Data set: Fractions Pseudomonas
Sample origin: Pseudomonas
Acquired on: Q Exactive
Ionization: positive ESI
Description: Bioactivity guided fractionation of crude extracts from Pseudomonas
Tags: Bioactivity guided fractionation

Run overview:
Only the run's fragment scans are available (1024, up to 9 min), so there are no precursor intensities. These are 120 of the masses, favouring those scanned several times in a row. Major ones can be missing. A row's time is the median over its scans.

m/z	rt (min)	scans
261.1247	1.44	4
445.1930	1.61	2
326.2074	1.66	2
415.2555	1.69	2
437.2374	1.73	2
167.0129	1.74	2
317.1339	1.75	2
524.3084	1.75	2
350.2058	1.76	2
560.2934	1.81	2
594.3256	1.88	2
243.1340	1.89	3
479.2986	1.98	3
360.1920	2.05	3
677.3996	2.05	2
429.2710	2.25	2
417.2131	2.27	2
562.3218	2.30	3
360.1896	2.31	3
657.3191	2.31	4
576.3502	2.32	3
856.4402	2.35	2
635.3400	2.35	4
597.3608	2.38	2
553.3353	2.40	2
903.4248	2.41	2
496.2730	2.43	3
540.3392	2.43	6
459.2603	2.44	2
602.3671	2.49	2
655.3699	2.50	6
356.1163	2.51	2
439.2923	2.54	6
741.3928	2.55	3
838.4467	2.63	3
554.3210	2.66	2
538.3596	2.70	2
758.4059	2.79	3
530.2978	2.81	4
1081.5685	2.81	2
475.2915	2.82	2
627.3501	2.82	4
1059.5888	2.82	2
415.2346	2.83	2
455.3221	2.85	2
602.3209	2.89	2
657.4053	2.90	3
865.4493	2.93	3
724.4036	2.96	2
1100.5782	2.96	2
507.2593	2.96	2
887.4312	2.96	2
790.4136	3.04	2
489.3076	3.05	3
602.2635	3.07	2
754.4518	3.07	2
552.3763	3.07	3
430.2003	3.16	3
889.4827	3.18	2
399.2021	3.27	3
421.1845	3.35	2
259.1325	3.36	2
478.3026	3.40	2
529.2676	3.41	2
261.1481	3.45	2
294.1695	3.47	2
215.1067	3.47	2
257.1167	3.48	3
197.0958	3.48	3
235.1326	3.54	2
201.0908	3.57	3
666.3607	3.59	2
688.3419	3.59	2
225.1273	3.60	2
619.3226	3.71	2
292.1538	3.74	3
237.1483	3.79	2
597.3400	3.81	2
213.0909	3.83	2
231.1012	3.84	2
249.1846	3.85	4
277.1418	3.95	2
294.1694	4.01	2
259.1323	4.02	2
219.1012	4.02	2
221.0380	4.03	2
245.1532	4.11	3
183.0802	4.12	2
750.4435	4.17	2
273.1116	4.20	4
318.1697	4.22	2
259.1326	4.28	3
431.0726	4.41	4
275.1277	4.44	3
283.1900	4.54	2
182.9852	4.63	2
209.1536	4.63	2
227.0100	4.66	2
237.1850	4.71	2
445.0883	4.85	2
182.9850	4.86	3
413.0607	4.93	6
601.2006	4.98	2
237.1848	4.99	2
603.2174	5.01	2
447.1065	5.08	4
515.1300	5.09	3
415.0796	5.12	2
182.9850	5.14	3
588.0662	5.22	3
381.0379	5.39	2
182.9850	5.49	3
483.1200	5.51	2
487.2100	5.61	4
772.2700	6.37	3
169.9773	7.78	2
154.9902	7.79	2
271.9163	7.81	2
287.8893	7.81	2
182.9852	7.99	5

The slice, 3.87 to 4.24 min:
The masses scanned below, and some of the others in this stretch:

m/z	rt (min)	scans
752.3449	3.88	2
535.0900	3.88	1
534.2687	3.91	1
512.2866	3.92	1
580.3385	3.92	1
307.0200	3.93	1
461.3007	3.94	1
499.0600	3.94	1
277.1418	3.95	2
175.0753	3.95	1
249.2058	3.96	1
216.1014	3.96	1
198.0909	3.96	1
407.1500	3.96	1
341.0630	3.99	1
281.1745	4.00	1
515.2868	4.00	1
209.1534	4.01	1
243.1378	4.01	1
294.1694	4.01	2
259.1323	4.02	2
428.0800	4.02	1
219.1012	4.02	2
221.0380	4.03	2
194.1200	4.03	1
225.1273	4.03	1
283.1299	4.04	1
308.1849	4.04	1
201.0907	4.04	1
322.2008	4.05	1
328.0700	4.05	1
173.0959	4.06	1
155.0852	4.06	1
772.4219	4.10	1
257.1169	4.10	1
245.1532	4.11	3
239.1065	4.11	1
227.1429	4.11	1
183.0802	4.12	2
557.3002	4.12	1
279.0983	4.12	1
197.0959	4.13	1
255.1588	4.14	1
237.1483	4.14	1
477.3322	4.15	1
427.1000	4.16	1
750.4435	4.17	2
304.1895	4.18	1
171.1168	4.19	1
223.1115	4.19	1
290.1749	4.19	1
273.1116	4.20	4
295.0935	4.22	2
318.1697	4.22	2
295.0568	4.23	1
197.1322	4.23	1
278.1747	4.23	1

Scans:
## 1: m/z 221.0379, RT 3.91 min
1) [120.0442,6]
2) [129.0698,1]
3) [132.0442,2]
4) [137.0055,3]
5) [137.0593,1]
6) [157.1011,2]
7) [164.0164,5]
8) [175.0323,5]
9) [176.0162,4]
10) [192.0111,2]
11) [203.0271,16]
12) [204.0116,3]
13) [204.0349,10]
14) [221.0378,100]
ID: C10H9N2O2S+; most likely C10H8N2O2S as [M+H]+. No structure assigned. Estimated probability 0.91.
Structure candidates for C10H8N2O2S [M+H]+, most likely first: ON=Cc1csc(-c2ccccc2O)n1 (in silico), p=14%; not listed, p=86%
Assigned peaks: m/z 221.0378 precursor; m/z 204.0349 C10H8N2OS+•; m/z 204.0116 C10H6NO2S+ (NH3 lost); m/z 203.0271 C10H7N2OS+ (H2O lost); m/z 192.0111 C9H6NO2S+ (CH3N lost); m/z 176.0162 C9H6NOS+ (CH3NO lost); m/z 175.0323 C9H7N2S+ (CH2O2 lost); m/z 164.0164 C8H6NOS+ (C2H3NO lost); m/z 137.0055 C7H5OS+ (C3H4N2O lost); m/z 132.0442 C8H6NO+ (C2H3NOS lost); m/z 129.0698 C10H9+ (N2O2S lost); m/z 120.0442 C7H6NO+

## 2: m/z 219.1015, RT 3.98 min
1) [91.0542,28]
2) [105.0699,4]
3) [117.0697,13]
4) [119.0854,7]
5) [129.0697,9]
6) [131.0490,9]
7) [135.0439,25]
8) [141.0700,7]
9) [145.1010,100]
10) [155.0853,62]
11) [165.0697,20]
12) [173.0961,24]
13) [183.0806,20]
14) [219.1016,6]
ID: Ion formula C13H15O3+; adduct and structure open. Estimated probability 1.00.
Assigned peaks: m/z 219.1016 precursor; m/z 183.0806 C13H11O+ (2 H2O lost); m/z 173.0961 C12H13O+ (CH2O2 lost); m/z 165.0697 C13H9+ (3 H2O lost); m/z 155.0853 C12H11+ (CH2O2 + H2O lost); m/z 145.1010 C11H13+ (C2H2O3 lost); m/z 141.0700 C11H9+ (C2H6O3 lost); m/z 135.0439 C8H7O2+ (C5H8O lost); m/z 131.0490 C9H7O+ (C4H8O2 lost); m/z 129.0697 C10H9+ (C3H6O3 lost); m/z 119.0854 C9H11+; m/z 117.0697 C9H9+; m/z 91.0542 C7H7+

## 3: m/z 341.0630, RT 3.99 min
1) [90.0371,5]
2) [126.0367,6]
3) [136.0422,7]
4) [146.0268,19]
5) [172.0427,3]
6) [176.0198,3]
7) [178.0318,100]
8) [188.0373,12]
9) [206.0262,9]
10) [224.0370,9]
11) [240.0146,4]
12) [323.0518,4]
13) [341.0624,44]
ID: C14H17N2O4S2+; most likely C14H16N2O4S2 as [M+H]+. No structure assigned. Estimated probability 0.99. Likely class: Carboxylic acids and derivatives.
Assigned peaks: m/z 341.0624 precursor; m/z 240.0146 C10H10NO2S2+; m/z 224.0370 C10H10NO3S+; m/z 206.0262 C10H8NO2S+; m/z 188.0373 C7H10NO3S+; m/z 178.0318 C9H8NOS+; m/z 146.0268 C5H8NO2S+; m/z 136.0422 C4H10NO2S+; m/z 126.0367 C6H8NS+; m/z 90.0371 C3H8NS+

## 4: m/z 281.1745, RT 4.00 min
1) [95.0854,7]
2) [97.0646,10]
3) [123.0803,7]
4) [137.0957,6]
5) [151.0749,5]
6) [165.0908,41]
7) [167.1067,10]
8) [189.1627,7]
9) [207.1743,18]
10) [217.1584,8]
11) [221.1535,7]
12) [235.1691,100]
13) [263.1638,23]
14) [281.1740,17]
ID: C16H25O4+; most likely C16H24O4 as [M+H]+. No structure assigned. Estimated probability 0.94.
Assigned peaks: m/z 281.1740 precursor; m/z 263.1638 C16H23O3+ (H2O lost); m/z 235.1691 C15H23O2+ (CH2O2 lost); m/z 221.1535 C14H21O2+ (C2H4O2 lost); m/z 217.1584 C15H21O+ (CH2O2 + H2O lost); m/z 207.1743 C14H23O+ (C2H2O3 lost); m/z 189.1627 C14H21+ (C2H4O4 lost); m/z 167.1067 C10H15O2+; m/z 165.0908 C10H13O2+; m/z 151.0749 C9H11O2+; m/z 137.0957 C9H13O+; m/z 123.0803 C8H11O+; m/z 97.0646 C6H9O+; m/z 95.0854 C7H11+

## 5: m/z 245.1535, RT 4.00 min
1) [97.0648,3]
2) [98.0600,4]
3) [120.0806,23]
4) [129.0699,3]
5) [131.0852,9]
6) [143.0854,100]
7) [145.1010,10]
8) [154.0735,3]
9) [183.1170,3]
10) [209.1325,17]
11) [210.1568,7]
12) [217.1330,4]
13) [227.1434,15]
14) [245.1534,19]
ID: Level 4: C16H21O2+.
Assigned peaks: m/z 245.1534 precursor; m/z 227.1434 C16H19O+ (H2O lost); m/z 209.1325 C16H17+ (2 H2O lost); m/z 145.1010 C11H13+; m/z 143.0854 C11H11+; m/z 131.0852 C10H11+

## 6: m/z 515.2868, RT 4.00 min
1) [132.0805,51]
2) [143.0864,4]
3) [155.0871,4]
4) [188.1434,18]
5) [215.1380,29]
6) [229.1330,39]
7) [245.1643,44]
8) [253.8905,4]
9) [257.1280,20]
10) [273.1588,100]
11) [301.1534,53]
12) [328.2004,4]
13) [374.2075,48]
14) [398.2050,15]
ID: Fragments with one fitting formula: 132.0805 C9H10N+. Ranked ion formulas (unconfirmed): C27H39N4O6+ 0.15. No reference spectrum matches.

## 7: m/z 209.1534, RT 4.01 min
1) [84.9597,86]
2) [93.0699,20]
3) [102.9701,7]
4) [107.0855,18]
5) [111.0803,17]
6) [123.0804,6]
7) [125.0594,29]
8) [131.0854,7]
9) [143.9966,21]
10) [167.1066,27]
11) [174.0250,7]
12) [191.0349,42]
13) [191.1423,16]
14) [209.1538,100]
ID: C13H21O2+; most likely C13H20O2 as [M+H]+. No structure assigned.

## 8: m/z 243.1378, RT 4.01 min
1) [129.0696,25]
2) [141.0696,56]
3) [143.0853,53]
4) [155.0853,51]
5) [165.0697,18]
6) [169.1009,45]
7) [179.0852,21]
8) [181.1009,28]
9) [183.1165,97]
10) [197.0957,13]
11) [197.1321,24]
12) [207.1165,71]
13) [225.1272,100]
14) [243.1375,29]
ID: Ion formula C16H19O2+; adduct and structure open. Estimated probability 1.00.
Structure candidates, most likely first: 6-[2-[(E)-3-hydroxybut-1-enyl]phenyl]hex-5-enoic acid, CC(O)C=Cc1ccccc1C=CCCCC(=O)O as [M+H-H2O]+, p=38%; O=C1CCC2(O1)C1CCC2Cc2ccccc2C1 as [M+H]+, p=4%; O=C(O)CCC1(O)C2CCC1Cc1ccccc1C2 as [M+H-H2O]+, p=3%; not listed, p=55%
Assigned peaks: m/z 243.1375 precursor; m/z 225.1272 C16H17O+ (H2O lost); m/z 207.1165 C16H15+ (2 H2O lost); m/z 197.1321 C15H17+ (CH2O2 lost); m/z 197.0957 C14H13O+ (C2H6O lost); m/z 183.1165 C14H15+ (C2H4O2 lost); m/z 181.1009 C14H13+ (C2H6O2 lost); m/z 179.0852 C14H11+; m/z 169.1009 C13H13+ (C3H6O2 lost); m/z 165.0697 C13H9+; m/z 155.0853 C12H11+ (C4H8O2 lost); m/z 143.0853 C11H11+; m/z 141.0696 C11H9+; m/z 129.0696 C10H9+

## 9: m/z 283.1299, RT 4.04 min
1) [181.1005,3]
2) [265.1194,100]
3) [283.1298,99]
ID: Ion formula C16H20NaO3+; adduct and structure open. This ion alone may not settle the call. Estimated probability 0.93.
Assigned peaks: m/z 283.1298 precursor; m/z 265.1194 C16H18NaO2+ (H2O lost)

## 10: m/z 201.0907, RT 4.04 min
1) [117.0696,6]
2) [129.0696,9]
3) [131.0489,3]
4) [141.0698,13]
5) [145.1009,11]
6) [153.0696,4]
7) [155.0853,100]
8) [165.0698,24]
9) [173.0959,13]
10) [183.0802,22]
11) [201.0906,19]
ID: Ion formula C13H13O2+; adduct and structure open. Estimated probability 1.00.
Assigned peaks: m/z 201.0906 precursor; m/z 183.0802 C13H11O+ (H2O lost); m/z 173.0959 C12H13O+ (CO lost); m/z 165.0698 C13H9+ (2 H2O lost); m/z 155.0853 C12H11+ (CH2O2 lost); m/z 153.0696 C12H9+ (CH4O2 lost); m/z 145.1009 C11H13+ (C2O2 lost); m/z 141.0698 C11H9+ (C2H4O2 lost); m/z 129.0696 C10H9+ (C3H4O2 lost); m/z 117.0696 C9H9+ (C4H4O2 lost)

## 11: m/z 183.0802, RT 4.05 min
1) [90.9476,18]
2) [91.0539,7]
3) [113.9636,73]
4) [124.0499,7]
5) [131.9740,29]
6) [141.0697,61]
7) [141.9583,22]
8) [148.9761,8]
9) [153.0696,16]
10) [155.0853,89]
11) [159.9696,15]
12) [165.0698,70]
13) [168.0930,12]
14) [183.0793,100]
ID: Ion formula C13H11O+; adduct and structure open. Estimated probability 1.00.
Structure candidates for C13H10O [M+H]+, most likely first: Fluorenol, OC1c2ccccc2-c2ccccc21, p=5%; 1,3-dihydrocyclopenta[b]naphthalen-2-one, O=C1Cc2cc3ccccc3cc2C1, p=4%; 1H-benzo[h]isochromene, C1=Cc2ccc3ccccc3c2CO1, p=4%; 1,3-dihydrophenalen-2-one, O=C1Cc2cccc3cccc(c23)C1, p=4%; not listed, p=83%
Assigned peaks: m/z 183.0793 precursor; m/z 165.0698 C13H9+ (H2O lost); m/z 155.0853 C12H11+ (CO lost); m/z 153.0696 C12H9+ (CH2O lost); m/z 141.0697 C11H9+ (C2H2O lost); m/z 91.0539 C7H7+ (C6H4O lost)

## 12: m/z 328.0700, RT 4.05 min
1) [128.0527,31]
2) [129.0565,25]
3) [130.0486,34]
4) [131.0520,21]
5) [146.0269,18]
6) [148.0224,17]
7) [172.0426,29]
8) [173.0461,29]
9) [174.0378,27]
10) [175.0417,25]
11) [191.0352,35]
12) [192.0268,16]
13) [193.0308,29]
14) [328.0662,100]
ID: No confident formula. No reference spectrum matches.

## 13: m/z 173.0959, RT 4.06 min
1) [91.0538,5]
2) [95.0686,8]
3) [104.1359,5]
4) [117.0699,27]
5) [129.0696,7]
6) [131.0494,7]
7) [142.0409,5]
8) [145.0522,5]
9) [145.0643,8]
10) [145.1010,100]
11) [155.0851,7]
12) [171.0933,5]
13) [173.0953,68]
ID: Ion formula C12H13O+; adduct and structure open. Estimated probability 1.00.
Assigned peaks: m/z 155.0851 C12H11+ (H2O lost); m/z 145.1010 C11H13+ (CO lost); m/z 145.0643 C10H9O+ (C2H4 lost); m/z 131.0494 C9H7O+ (C3H6 lost); m/z 129.0696 C10H9+ (C2H4O lost); m/z 117.0699 C9H9+ (C3H4O lost); m/z 91.0538 C7H7+ (C5H6O lost)

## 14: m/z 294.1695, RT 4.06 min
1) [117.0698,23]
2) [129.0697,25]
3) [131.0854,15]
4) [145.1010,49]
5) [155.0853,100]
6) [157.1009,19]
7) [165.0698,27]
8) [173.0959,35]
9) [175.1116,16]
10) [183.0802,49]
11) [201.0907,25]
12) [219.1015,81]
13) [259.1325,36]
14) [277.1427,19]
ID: Ion formula C16H24NO4+; adduct and structure open. Estimated probability 0.99.
Assigned peaks: m/z 277.1427 C16H21O4+ (NH3 lost); m/z 259.1325 C16H19O3+ (H2O + NH3 lost); m/z 219.1015 C13H15O3+ (C3H9NO lost); m/z 201.0907 C13H13O2+; m/z 183.0802 C13H11O+; m/z 175.1116 C12H15O+; m/z 173.0959 C12H13O+; m/z 165.0698 C13H9+; m/z 157.1009 C12H13+; m/z 155.0853 C12H11+; m/z 145.1010 C11H13+; m/z 131.0854 C10H11+; m/z 129.0697 C10H9+; m/z 117.0698 C9H9+

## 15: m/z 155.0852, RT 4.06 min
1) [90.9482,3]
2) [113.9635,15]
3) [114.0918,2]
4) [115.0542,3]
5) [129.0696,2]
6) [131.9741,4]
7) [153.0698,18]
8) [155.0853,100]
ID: Ion formula C12H11+; adduct and structure open. May be an in-source fragment.

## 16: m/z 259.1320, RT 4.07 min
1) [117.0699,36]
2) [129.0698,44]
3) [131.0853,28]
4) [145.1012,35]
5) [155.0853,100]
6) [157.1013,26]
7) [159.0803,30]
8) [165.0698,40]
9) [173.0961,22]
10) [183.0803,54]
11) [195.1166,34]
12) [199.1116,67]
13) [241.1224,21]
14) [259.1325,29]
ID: Ion formula C16H19O3+; adduct and structure open. Estimated probability 1.00.
Assigned peaks: m/z 259.1325 precursor; m/z 241.1224 C16H17O2+ (H2O lost); m/z 199.1116 C14H15O+ (C2H4O2 lost); m/z 195.1166 C15H15+ (CH2O2 + H2O lost); m/z 183.0803 C13H11O+ (C3H8O2 lost); m/z 173.0961 C12H13O+ (C4H6O2 lost); m/z 165.0698 C13H9+; m/z 159.0803 C11H11O+; m/z 157.1013 C12H13+; m/z 155.0853 C12H11+; m/z 145.1012 C11H13+; m/z 131.0853 C10H11+; m/z 129.0698 C10H9+; m/z 117.0699 C9H9+

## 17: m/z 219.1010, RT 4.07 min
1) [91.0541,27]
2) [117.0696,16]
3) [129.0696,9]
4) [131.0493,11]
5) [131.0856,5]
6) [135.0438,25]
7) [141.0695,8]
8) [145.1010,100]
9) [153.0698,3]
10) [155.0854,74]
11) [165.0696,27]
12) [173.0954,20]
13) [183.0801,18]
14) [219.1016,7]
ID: Ion formula C13H15O3+; adduct and structure open. Estimated probability 1.00.
Assigned peaks: m/z 219.1016 precursor; m/z 183.0801 C13H11O+ (2 H2O lost); m/z 173.0954 C12H13O+ (CH2O2 lost); m/z 165.0696 C13H9+ (3 H2O lost); m/z 155.0854 C12H11+ (CH2O2 + H2O lost); m/z 145.1010 C11H13+ (C2H2O3 lost); m/z 141.0695 C11H9+ (C2H6O3 lost); m/z 135.0438 C8H7O2+ (C5H8O lost); m/z 131.0856 C10H11+ (C3H4O3 lost); m/z 131.0493 C9H7O+ (C4H8O2 lost); m/z 129.0696 C10H9+ (C3H6O3 lost); m/z 117.0696 C9H9+; m/z 91.0541 C7H7+

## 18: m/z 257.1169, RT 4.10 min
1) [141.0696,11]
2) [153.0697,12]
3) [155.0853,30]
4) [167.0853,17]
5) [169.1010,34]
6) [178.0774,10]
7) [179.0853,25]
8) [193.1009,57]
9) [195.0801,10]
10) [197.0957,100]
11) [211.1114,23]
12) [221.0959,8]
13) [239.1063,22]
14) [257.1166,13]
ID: Ion formula C16H17O3+; adduct and structure open. Estimated probability 1.00.
Assigned peaks: m/z 257.1166 precursor; m/z 239.1063 C16H15O2+ (H2O lost); m/z 221.0959 C16H13O+ (2 H2O lost); m/z 211.1114 C15H15O+ (CH2O2 lost); m/z 197.0957 C14H13O+ (C2H4O2 lost); m/z 195.0801 C14H11O+ (C2H6O2 lost); m/z 193.1009 C15H13+ (CH2O2 + H2O lost); m/z 179.0853 C14H11+ (C2H6O3 lost); m/z 178.0774 C14H10+•; m/z 169.1010 C13H13+ (C3H4O3 lost); m/z 167.0853 C13H11+ (C3H6O3 lost); m/z 155.0853 C12H11+; m/z 153.0697 C12H9+; m/z 141.0696 C11H9+

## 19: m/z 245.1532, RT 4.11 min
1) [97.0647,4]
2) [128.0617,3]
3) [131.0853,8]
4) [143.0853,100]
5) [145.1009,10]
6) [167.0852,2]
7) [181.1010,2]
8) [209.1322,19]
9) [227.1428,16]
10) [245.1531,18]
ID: Ion formula C16H21O2+; adduct and structure open. Estimated probability 1.00.
Assigned peaks: m/z 245.1531 precursor; m/z 227.1428 C16H19O+ (H2O lost); m/z 209.1322 C16H17+ (2 H2O lost); m/z 145.1009 C11H13+; m/z 143.0853 C11H11+; m/z 131.0853 C10H11+

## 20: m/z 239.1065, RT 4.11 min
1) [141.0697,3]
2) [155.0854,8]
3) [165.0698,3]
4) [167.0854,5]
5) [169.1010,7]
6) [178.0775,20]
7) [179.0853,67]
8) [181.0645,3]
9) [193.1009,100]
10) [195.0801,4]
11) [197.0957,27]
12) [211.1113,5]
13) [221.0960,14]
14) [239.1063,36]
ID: Ion formula C16H15O2+; adduct and structure open. Estimated probability 0.99.
Assigned peaks: m/z 239.1063 precursor; m/z 221.0960 C16H13O+ (H2O lost); m/z 211.1113 C15H15O+ (CO lost); m/z 197.0957 C14H13O+ (C2H2O lost); m/z 195.0801 C14H11O+ (C2H4O lost); m/z 193.1009 C15H13+ (CH2O2 lost); m/z 179.0853 C14H11+ (C2H4O2 lost); m/z 178.0775 C14H10+•; m/z 169.1010 C13H13+ (C3H2O2 lost); m/z 167.0854 C13H11+ (C3H4O2 lost); m/z 155.0854 C12H11+ (C4H4O2 lost)

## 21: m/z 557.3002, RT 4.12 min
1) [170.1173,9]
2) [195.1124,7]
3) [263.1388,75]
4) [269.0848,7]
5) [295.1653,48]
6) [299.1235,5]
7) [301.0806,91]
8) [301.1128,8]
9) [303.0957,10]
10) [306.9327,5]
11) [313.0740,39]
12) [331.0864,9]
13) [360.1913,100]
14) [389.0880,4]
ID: C29H41N4O7+; most likely C29H40N4O7 as [M+H]+. No structure assigned. Estimated probability 0.93.
Assigned peaks: m/z 360.1913 C19H26N3O4+; m/z 301.1128 C11H17N4O6+; m/z 301.0806 C15H13N2O5+; m/z 299.1235 C13H19N2O6+; m/z 295.1653 C15H23N2O4+; m/z 263.1388 C14H19N2O3+; m/z 195.1124 C10H15N2O2+; m/z 170.1173 C9H16NO2+

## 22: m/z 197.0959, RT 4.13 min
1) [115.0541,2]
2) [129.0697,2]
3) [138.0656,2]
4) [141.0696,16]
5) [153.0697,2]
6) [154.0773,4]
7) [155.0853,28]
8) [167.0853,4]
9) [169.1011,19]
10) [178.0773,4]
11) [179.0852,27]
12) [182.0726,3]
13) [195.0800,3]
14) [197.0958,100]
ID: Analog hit: 8-hydroxy-3-(4-oxopentyl)-3,4-dihydroisochromen-1-one | CC(=O)CCCC1Cc2cccc(O)c2C(=O)O1 | [M+H-2H2O]+ | delta -15.9949 | -O. 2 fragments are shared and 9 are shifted. Ion formula C14H13O+. The scaffold is a hypothesis.
Assigned peaks: m/z 197.0958 precursor; m/z 182.0726 C13H10O+•; m/z 179.0852 C14H11+ (H2O lost); m/z 169.1011 C13H13+ (CO lost); m/z 167.0853 C13H11+ (CH2O lost); m/z 155.0853 C12H11+ (C2H2O lost); m/z 154.0773 C12H10+•; m/z 153.0697 C12H9+ (C2H4O lost); m/z 141.0696 C11H9+ (C3H4O lost); m/z 129.0697 C10H9+ (C4H4O lost); m/z 115.0541 C9H7+ (C5H6O lost)

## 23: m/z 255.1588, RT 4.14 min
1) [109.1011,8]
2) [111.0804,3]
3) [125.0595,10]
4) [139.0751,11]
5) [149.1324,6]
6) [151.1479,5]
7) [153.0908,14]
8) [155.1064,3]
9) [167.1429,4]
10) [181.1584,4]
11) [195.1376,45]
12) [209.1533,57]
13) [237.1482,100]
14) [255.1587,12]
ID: C14H23O4+; most likely C14H22O4 as [M+H]+. No structure assigned. Estimated probability 0.95.
Assigned peaks: m/z 255.1587 precursor; m/z 237.1482 C14H21O3+ (H2O lost); m/z 209.1533 C13H21O2+ (CH2O2 lost); m/z 195.1376 C12H19O2+ (C2H4O2 lost); m/z 181.1584 C12H21O+ (C2H2O3 lost); m/z 167.1429 C11H19O+ (C3H4O3 lost); m/z 153.0908 C9H13O2+; m/z 151.1479 C11H19+; m/z 149.1324 C11H17+; m/z 139.0751 C8H11O2+; m/z 125.0595 C7H9O2+; m/z 109.1011 C8H13+

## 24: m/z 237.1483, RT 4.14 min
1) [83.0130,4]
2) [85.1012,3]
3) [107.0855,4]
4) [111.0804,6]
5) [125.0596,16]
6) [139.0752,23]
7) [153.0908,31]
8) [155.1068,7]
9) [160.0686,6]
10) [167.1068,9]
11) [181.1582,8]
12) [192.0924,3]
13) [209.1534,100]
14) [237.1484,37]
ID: Appears at about the same time as scan 23, and the two masses fit one molecule, C14H22O4, as [M+H]+ there and [M+H-H2O]+ here. That would make the ion C14H21O3+.
Assigned peaks: m/z 237.1484 precursor; m/z 209.1534 C13H21O2+ (CO lost); m/z 181.1582 C12H21O+ (C2O2 lost); m/z 167.1068 C10H15O2+ (C4H6O lost); m/z 155.1068 C9H15O2+ (C5H6O lost); m/z 153.0908 C9H13O2+ (C5H8O lost); m/z 139.0752 C8H11O2+ (C6H10O lost); m/z 125.0596 C7H9O2+; m/z 111.0804 C7H11O+; m/z 83.0130 C4H3O2+

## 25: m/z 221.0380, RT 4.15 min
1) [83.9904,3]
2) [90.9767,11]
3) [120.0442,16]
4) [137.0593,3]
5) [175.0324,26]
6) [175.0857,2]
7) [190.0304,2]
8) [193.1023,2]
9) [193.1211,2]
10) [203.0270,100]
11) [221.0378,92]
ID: C10H9N2O2S+; most likely C10H8N2O2S as [M+H]+. No structure assigned. Estimated probability 0.88.
Structure candidates for C10H8N2O2S [M+H]+, most likely first: ON=Cc1csc(-c2ccccc2O)n1 (in silico), p=16%; not listed, p=84%
Assigned peaks: m/z 221.0378 precursor; m/z 203.0270 C10H7N2OS+ (H2O lost); m/z 175.0324 C9H7N2S+ (CH2O2 lost); m/z 120.0442 C7H6NO+

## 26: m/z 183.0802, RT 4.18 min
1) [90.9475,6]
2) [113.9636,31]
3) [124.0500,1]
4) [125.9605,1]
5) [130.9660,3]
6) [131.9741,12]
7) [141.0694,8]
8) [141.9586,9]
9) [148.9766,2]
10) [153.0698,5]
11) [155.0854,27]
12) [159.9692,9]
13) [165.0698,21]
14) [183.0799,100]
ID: Ion formula C13H11O+; adduct and structure open.

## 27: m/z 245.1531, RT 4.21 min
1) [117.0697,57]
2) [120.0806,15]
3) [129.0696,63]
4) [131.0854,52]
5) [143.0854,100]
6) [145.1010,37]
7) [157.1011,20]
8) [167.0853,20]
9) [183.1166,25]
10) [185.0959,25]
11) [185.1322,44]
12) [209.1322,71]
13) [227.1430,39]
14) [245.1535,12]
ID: Precursor ion composition C16H21O2+; no structure assigned.
Assigned peaks: m/z 245.1535 precursor; m/z 227.1430 C16H19O+ (H2O lost); m/z 209.1322 C16H17+ (2 H2O lost); m/z 185.1322 C14H17+ (C2H4O2 lost); m/z 185.0959 C13H13O+ (C3H8O lost); m/z 183.1166 C14H15+ (C2H6O2 lost); m/z 167.0853 C13H11+; m/z 157.1011 C12H13+ (C4H8O2 lost); m/z 145.1010 C11H13+; m/z 143.0854 C11H11+; m/z 131.0854 C10H11+; m/z 129.0696 C10H9+; m/z 117.0697 C9H9+

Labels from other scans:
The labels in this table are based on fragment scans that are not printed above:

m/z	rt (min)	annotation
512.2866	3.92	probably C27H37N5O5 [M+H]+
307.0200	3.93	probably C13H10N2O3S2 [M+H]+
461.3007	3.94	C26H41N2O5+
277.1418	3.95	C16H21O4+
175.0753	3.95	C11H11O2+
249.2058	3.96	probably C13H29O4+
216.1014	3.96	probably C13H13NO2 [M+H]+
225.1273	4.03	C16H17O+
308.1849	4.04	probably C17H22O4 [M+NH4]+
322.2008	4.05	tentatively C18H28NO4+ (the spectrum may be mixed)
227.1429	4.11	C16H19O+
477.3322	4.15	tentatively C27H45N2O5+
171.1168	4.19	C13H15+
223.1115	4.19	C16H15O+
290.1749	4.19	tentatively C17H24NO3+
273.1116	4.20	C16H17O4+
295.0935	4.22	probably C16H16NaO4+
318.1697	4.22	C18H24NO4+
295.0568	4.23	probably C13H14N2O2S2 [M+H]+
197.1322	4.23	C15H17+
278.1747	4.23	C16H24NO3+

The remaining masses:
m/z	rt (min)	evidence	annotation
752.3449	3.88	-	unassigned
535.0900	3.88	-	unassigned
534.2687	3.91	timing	probably [M+Na]+ of the molecule that gives 512.2866 (C27H37N5O5)
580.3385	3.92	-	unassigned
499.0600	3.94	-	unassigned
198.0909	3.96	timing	probably [M+H-H2O]+ of the molecule that gives 216.1014 (C13H13NO2)
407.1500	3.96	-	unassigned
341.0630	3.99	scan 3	probably C14H16N2O4S2 [M+H]+
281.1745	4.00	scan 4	probably C16H24O4 [M+H]+
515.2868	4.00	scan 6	unassigned
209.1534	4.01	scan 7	probably C13H20O2 [M+H]+
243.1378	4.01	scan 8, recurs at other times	C16H19O2+ (perhaps background, or a peak's tail)
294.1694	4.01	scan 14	C16H24NO4+
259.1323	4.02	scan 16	C16H19O3+
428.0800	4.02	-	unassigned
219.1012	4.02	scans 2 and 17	C13H15O3+
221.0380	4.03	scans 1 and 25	probably C10H8N2O2S [M+H]+
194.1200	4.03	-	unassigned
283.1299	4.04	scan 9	probably C16H20NaO3+
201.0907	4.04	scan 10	C13H13O2+
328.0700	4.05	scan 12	unassigned
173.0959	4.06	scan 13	C12H13O+
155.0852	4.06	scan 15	probably C12H11+
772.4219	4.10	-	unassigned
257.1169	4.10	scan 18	C16H17O3+
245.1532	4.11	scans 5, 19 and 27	C16H21O2+
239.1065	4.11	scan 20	C16H15O2+
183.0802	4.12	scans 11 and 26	C13H11O+
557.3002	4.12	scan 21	probably C29H40N4O7 [M+H]+
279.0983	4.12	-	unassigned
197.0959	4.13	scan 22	C14H13O+
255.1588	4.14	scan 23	probably C14H22O4 [M+H]+
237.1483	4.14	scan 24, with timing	probably [M+H-H2O]+ of the molecule that gives 255.1588 (C14H22O4)
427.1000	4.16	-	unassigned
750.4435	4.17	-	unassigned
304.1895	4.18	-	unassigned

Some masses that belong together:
- At 3.92 min, 2 masses probably come from one molecule, C27H37N5O5: 512.2866 [M+H]+ and 534.2687 [M+Na]+.
- At 3.96 min, 2 masses probably come from one molecule, C13H13NO2: 216.1014 [M+H]+ and 198.0909 [M+H-H2O]+.
- At 4.14 min, 2 masses probably come from one molecule, C14H22O4: 255.1588 [M+H]+ and 237.1483 [M+H-H2O]+.